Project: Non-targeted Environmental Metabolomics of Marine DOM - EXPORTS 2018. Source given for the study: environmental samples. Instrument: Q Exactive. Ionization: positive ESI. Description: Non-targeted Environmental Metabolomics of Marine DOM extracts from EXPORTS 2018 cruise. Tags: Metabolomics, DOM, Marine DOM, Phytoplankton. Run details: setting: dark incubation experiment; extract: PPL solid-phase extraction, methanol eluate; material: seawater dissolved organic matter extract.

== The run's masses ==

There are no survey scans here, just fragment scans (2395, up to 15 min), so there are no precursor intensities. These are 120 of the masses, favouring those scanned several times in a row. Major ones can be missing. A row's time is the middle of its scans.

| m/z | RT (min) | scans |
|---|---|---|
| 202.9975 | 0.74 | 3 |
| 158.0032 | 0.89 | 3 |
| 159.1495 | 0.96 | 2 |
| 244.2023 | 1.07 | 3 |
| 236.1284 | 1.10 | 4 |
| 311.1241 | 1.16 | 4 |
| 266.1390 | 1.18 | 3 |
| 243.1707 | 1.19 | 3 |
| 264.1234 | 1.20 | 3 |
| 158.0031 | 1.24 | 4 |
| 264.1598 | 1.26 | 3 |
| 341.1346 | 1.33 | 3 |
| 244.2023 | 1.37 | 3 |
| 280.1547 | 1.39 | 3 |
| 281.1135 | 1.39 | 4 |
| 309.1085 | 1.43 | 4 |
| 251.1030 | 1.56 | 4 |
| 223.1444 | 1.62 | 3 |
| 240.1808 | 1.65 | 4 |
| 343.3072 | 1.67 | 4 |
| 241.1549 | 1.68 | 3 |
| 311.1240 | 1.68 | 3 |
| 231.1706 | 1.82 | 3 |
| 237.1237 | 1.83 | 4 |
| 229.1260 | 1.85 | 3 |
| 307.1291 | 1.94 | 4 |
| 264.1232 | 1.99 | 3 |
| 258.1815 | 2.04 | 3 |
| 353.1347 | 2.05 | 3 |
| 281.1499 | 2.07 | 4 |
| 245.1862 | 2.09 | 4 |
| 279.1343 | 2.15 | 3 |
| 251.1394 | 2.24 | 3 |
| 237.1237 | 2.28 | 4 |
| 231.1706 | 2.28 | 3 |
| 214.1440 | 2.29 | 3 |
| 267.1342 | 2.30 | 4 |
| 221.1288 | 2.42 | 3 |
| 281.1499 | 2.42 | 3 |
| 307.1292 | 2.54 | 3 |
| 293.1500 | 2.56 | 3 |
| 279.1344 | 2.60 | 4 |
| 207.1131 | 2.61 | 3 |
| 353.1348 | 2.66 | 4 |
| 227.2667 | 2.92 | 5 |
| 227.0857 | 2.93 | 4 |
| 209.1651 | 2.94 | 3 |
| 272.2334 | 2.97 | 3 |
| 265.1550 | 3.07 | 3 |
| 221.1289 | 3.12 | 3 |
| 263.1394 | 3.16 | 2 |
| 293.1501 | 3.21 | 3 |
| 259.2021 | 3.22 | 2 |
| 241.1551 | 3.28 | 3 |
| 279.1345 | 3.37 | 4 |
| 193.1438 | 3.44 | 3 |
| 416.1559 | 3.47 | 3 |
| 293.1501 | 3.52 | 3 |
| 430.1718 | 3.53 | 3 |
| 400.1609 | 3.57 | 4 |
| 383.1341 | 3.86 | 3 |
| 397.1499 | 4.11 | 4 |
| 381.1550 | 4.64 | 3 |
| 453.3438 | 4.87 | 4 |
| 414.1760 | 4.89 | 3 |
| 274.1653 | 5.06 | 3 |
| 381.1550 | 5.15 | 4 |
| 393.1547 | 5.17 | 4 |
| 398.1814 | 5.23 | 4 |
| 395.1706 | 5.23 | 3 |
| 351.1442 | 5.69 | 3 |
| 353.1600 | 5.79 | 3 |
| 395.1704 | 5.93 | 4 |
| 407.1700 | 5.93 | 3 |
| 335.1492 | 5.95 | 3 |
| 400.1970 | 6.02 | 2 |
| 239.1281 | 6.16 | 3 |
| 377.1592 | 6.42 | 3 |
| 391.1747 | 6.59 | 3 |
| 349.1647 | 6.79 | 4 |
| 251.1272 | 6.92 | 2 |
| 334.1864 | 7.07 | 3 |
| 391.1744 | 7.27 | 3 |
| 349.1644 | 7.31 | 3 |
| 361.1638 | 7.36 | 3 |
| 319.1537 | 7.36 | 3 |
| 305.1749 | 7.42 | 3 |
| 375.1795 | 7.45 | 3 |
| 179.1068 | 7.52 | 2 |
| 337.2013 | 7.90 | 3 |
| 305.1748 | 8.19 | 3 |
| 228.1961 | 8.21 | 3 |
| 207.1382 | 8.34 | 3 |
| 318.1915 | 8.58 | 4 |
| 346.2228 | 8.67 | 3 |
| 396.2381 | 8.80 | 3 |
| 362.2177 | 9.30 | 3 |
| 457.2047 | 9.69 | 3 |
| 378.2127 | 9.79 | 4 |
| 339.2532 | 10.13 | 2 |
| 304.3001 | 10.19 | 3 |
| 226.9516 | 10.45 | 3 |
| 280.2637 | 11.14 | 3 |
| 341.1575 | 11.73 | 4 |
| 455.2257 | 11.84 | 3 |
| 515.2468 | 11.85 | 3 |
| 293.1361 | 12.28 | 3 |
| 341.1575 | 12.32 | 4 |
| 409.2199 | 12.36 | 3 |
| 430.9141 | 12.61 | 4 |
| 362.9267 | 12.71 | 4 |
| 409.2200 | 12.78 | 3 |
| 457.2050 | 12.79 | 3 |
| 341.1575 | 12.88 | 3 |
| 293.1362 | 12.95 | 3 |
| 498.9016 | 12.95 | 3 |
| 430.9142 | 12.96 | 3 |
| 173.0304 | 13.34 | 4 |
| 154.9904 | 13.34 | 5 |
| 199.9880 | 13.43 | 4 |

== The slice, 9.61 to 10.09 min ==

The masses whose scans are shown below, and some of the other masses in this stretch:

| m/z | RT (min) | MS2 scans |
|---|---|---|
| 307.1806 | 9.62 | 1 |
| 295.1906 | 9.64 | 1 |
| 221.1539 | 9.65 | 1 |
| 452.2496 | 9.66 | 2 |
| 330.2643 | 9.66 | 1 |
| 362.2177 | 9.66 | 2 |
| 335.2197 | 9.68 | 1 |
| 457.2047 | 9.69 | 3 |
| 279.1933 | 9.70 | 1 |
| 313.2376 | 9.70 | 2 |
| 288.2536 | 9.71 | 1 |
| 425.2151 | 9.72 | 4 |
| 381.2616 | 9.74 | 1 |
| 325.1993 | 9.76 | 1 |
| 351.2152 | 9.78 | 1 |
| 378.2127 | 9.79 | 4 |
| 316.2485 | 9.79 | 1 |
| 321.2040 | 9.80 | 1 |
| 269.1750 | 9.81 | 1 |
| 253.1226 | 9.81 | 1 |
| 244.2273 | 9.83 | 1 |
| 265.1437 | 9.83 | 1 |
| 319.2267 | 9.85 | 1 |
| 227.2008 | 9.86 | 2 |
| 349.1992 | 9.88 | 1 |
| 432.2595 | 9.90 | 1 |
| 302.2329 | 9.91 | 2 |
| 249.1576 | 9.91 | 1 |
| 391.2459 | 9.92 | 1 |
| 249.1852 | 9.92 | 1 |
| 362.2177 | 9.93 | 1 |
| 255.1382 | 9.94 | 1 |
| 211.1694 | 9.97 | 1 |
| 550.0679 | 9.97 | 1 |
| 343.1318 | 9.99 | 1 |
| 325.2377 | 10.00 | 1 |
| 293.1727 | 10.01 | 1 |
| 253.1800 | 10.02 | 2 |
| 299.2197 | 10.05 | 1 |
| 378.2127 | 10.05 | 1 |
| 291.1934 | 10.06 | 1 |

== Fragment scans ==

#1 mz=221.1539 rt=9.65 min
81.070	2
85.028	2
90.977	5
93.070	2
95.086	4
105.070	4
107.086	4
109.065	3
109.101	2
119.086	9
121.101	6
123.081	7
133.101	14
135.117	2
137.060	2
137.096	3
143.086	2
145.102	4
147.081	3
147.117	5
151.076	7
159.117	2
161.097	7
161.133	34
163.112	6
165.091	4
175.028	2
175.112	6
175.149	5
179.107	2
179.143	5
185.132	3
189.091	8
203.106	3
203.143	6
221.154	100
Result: The ion is C14H21O2+. Confidence 1.00.

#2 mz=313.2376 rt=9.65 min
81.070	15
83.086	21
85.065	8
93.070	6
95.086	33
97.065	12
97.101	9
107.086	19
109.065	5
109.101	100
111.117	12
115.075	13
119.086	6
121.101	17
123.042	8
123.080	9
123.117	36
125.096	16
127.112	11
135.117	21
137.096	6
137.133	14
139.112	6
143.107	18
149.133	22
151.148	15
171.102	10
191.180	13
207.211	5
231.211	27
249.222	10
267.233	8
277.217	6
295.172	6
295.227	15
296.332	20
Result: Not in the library, but it fragments like Nephrosteranic acid (CCCCCCCCCCCC1OC(=O)C(C)C1C(=O)O) offset by +14.0157 = +CH2. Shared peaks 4, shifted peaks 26. That gives C18H32O4 ([M+H]+). The link is tentative.

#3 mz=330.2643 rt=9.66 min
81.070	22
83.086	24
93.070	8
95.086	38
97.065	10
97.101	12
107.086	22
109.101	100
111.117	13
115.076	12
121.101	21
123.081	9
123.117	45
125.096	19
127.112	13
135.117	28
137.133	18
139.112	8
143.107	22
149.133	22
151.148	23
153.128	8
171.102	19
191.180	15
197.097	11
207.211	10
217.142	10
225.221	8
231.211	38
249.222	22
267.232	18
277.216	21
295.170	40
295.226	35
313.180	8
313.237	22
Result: Elutes with scan 2, and together they fit one molecule, C18H32O4, as [M+H]+ there and [M+NH4]+ here. So this ion is probably C18H36NO4+.

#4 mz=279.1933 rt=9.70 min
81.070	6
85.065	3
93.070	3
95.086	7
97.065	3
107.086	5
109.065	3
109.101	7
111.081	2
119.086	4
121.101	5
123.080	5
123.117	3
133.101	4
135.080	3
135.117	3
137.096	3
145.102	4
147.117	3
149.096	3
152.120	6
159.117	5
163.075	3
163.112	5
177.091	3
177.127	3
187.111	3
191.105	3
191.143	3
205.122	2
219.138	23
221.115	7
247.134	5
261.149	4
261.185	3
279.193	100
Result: Small ions: 135.080 C9H11O+, 123.117 C9H15+, 109.101 C8H13+, 95.086 C7H11+, 81.070 C6H9+.

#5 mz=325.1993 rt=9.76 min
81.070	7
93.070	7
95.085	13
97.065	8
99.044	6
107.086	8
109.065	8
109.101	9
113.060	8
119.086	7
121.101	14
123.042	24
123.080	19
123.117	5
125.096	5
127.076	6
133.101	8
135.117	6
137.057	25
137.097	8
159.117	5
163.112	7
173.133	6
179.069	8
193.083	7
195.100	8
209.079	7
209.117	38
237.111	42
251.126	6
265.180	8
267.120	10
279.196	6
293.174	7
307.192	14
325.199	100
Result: Mass differences fit CH4O to 293.174. Best ion formula, uncertain: C16H30NaO5+. This ion alone may not settle the call. Confidence 0.77.

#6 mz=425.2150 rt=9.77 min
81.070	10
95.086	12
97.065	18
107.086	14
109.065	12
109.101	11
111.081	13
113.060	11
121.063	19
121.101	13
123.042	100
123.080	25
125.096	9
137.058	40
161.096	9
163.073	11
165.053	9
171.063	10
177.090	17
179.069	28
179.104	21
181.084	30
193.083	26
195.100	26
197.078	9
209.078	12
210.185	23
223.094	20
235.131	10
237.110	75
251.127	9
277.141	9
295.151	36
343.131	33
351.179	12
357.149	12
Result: Likely formula C20H34O8 ([M+Na]+, ion C20H34NaO8+). Confidence 0.87.

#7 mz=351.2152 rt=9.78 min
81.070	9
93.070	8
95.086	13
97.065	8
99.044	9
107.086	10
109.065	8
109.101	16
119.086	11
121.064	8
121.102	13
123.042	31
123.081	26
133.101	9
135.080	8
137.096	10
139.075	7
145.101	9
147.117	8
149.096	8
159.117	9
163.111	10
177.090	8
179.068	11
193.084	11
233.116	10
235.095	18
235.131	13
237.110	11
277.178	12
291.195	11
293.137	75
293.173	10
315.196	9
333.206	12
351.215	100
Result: Mass differences fit H2O to 333.206, C2H4O2 to 291.195. Small ions: 137.096 C9H13O+, 121.102 C9H13+, 119.086 C9H11+, 109.101 C8H13+, 95.086 C7H11+.

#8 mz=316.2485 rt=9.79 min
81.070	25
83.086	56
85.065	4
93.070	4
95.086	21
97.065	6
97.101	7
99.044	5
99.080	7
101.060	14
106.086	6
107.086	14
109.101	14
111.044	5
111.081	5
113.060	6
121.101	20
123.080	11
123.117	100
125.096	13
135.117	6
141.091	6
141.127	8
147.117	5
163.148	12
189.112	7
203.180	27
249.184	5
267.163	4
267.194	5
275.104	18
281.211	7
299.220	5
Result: The ion is C17H34NO4+. Confidence 1.00.

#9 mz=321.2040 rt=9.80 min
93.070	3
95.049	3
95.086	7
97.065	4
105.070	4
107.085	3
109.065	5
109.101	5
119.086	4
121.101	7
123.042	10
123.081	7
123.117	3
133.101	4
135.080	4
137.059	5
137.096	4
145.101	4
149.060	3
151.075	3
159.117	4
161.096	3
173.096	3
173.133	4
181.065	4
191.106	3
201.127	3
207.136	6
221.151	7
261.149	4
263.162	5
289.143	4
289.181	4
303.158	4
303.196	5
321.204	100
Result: Likely formula C17H30O4 ([M+Na]+, ion C17H30NaO4+). This ion alone may not settle the call. Confidence 0.82.

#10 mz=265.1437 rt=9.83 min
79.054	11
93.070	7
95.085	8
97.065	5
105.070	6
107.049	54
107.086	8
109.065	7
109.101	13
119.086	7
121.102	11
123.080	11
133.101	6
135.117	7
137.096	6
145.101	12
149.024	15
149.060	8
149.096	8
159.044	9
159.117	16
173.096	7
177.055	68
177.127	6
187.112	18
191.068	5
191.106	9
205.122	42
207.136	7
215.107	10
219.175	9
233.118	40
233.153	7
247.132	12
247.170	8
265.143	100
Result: The ion is C15H21O4+. Confidence 1.00.

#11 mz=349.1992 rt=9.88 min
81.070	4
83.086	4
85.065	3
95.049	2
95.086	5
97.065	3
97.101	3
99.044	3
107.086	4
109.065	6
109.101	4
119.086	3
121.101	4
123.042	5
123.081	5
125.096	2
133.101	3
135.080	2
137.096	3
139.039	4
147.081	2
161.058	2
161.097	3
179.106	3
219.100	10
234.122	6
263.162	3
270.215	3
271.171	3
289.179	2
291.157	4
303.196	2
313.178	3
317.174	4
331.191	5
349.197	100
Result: Mass differences fit CH4O to 317.174, 2 H2O to 313.178, C2H4O2 to 289.179. Small ions: 109.101 C8H13+, 109.065 C7H9O+, 107.086 C8H11+, 95.086 C7H11+, 81.070 C6H9+. Ranked ion formulas (unconfirmed): C18H30NaO5+ 0.13.

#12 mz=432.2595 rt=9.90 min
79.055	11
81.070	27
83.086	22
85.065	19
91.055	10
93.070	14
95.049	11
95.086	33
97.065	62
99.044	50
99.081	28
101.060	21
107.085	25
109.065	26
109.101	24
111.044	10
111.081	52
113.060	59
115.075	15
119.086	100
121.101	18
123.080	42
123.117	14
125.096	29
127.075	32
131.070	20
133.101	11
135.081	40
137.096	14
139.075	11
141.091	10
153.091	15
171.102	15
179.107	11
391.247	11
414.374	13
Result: Likely formula C21H34O8 ([M+NH4]+, ion C21H38NO8+). Confidence 0.77.

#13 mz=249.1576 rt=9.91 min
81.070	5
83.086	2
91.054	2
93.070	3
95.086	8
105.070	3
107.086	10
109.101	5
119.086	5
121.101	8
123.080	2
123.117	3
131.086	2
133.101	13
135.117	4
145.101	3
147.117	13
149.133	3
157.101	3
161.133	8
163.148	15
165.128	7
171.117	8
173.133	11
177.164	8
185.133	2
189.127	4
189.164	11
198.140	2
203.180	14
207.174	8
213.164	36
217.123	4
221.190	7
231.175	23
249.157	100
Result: The ion is C12H22N2NaO2+. This ion alone may not settle the call.

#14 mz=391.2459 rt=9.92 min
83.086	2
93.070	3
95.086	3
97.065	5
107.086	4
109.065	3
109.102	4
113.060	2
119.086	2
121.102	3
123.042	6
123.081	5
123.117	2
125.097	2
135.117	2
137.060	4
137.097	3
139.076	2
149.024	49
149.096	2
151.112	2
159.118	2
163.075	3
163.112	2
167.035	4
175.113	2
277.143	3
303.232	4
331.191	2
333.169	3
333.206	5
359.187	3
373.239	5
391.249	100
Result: Small ions: 137.060 C8H9O2+, 109.065 C7H9O+, 107.086 C8H11+, 97.065 C6H9O+, 95.086 C7H11+. Ranked ion formulas (unconfirmed): C21H36NaO5+ 0.24.

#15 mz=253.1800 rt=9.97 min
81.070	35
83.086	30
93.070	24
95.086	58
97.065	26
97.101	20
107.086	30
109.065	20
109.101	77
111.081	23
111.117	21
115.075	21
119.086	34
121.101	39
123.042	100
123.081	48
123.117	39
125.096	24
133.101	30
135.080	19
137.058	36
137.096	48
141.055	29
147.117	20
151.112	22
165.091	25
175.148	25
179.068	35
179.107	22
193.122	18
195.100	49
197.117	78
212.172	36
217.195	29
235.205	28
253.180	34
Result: Mass differences fit C4H8 to 197.117. Peaks explained: 197.117 C11H17O3+, 109.101 C8H13+. Likely formula C15H24O3 ([M+H]+, ion C15H25O3+). Confidence 0.93.

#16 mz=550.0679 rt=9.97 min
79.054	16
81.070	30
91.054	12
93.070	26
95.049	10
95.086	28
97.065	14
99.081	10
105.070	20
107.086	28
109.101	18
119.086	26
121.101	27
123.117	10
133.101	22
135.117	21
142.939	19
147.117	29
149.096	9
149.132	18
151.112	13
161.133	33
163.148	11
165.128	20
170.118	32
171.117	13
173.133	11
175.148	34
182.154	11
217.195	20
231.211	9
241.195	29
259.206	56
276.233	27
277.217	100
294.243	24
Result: Small ions: 170.118 C9H16NO2+, 161.133 C12H17+, 147.117 C11H15+, 95.086 C7H11+, 81.070 C6H9+.

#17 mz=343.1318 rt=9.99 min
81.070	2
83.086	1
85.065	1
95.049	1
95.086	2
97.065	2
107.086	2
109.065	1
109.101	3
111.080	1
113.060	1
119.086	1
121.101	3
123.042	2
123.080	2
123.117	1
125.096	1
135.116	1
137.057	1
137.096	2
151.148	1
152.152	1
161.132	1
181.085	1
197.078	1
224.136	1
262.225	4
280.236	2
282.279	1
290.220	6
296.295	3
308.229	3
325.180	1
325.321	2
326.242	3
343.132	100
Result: Small ions: 121.101 C9H13+, 109.101 C8H13+, 107.086 C8H11+, 97.065 C6H9O+, 95.086 C7H11+.

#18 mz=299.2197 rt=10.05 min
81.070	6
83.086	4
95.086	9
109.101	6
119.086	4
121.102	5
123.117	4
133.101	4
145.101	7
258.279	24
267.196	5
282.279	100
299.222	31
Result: The ion is C15H32NaO4+. This ion alone may not settle the call. Much of the strong signal is not assigned to this ion.

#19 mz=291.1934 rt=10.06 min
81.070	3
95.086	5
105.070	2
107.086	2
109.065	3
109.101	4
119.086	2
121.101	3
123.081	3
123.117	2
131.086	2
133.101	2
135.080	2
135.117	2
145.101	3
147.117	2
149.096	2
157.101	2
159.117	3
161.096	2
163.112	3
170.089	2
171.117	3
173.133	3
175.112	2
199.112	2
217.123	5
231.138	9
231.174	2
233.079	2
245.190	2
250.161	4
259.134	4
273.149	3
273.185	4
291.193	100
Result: Best ion formula, uncertain: C16H28NaO3+. This ion alone may not settle the call. Confidence 0.88.

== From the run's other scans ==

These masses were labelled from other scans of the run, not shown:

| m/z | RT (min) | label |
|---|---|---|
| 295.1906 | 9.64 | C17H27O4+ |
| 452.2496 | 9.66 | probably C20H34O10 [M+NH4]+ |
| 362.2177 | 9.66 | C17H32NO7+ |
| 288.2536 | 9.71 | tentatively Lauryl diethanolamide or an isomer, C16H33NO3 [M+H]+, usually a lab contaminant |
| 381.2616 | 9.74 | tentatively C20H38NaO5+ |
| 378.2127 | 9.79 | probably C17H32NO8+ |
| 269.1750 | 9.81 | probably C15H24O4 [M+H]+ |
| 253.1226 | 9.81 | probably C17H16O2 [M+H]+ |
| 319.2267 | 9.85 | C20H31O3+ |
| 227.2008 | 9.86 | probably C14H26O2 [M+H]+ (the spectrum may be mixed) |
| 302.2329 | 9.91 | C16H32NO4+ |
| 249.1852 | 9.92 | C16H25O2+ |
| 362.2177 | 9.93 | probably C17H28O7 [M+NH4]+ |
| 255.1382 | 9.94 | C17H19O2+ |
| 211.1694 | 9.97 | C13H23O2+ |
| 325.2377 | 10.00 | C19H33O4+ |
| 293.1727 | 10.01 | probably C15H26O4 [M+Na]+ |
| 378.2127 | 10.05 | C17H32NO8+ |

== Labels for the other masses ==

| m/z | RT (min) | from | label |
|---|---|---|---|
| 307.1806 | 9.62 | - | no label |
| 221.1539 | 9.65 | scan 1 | C14H21O2+ |
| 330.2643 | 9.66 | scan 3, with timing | probably [M+NH4]+ of the molecule that gives 313.2376 (C18H32O4) |
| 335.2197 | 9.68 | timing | probably [M+Na]+ of the molecule that gives 313.2376 (C18H32O4) |
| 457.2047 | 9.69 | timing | probably [M+Na]+ of the molecule that gives 452.2496 (C20H34O10) |
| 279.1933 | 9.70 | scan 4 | no label |
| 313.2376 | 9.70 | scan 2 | probably C18H32O4 [M+H]+ |
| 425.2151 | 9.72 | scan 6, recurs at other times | probably C20H34O8 [M+Na]+ (perhaps background, or a peak's tail) |
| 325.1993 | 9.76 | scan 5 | tentatively C16H30NaO5+ |
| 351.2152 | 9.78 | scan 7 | no label |
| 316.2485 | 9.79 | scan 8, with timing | probably [M+NH4]+ of the molecule that gives 321.2040 (C17H30O4) |
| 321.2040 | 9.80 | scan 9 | probably C17H30O4 [M+Na]+ |
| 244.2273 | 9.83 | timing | probably [M+NH4]+ of the molecule that gives 227.2008 (C14H26O2) |
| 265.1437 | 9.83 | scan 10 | C15H21O4+ |
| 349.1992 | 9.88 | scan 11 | no label |
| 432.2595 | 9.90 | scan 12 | probably C21H34O8 [M+NH4]+ |
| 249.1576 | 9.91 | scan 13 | probably C12H22N2NaO2+ |
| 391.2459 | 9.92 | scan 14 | no label |
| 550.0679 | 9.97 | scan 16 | no label |
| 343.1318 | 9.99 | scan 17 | no label |
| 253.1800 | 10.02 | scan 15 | probably C15H24O3 [M+H]+ |
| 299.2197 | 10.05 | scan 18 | probably C15H32NaO4+ (the spectrum may be mixed) |
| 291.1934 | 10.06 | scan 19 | tentatively C16H28NaO3+ |

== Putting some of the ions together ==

- At 9.66 min, 2 masses probably come from one molecule, C20H34O10: 452.2496 [M+NH4]+ and 457.2047 [M+Na]+.
- At 9.70 min, 3 masses probably come from one molecule, C18H32O4: 313.2376 [M+H]+, 335.2197 [M+Na]+ and 330.2643 [M+NH4]+.
- At 9.80 min, 2 masses probably come from one molecule, C17H30O4: 321.2040 [M+Na]+ and 316.2485 [M+NH4]+.
- At 9.86 min, 2 masses probably come from one molecule, C14H26O2: 227.2008 [M+H]+ and 244.2273 [M+NH4]+.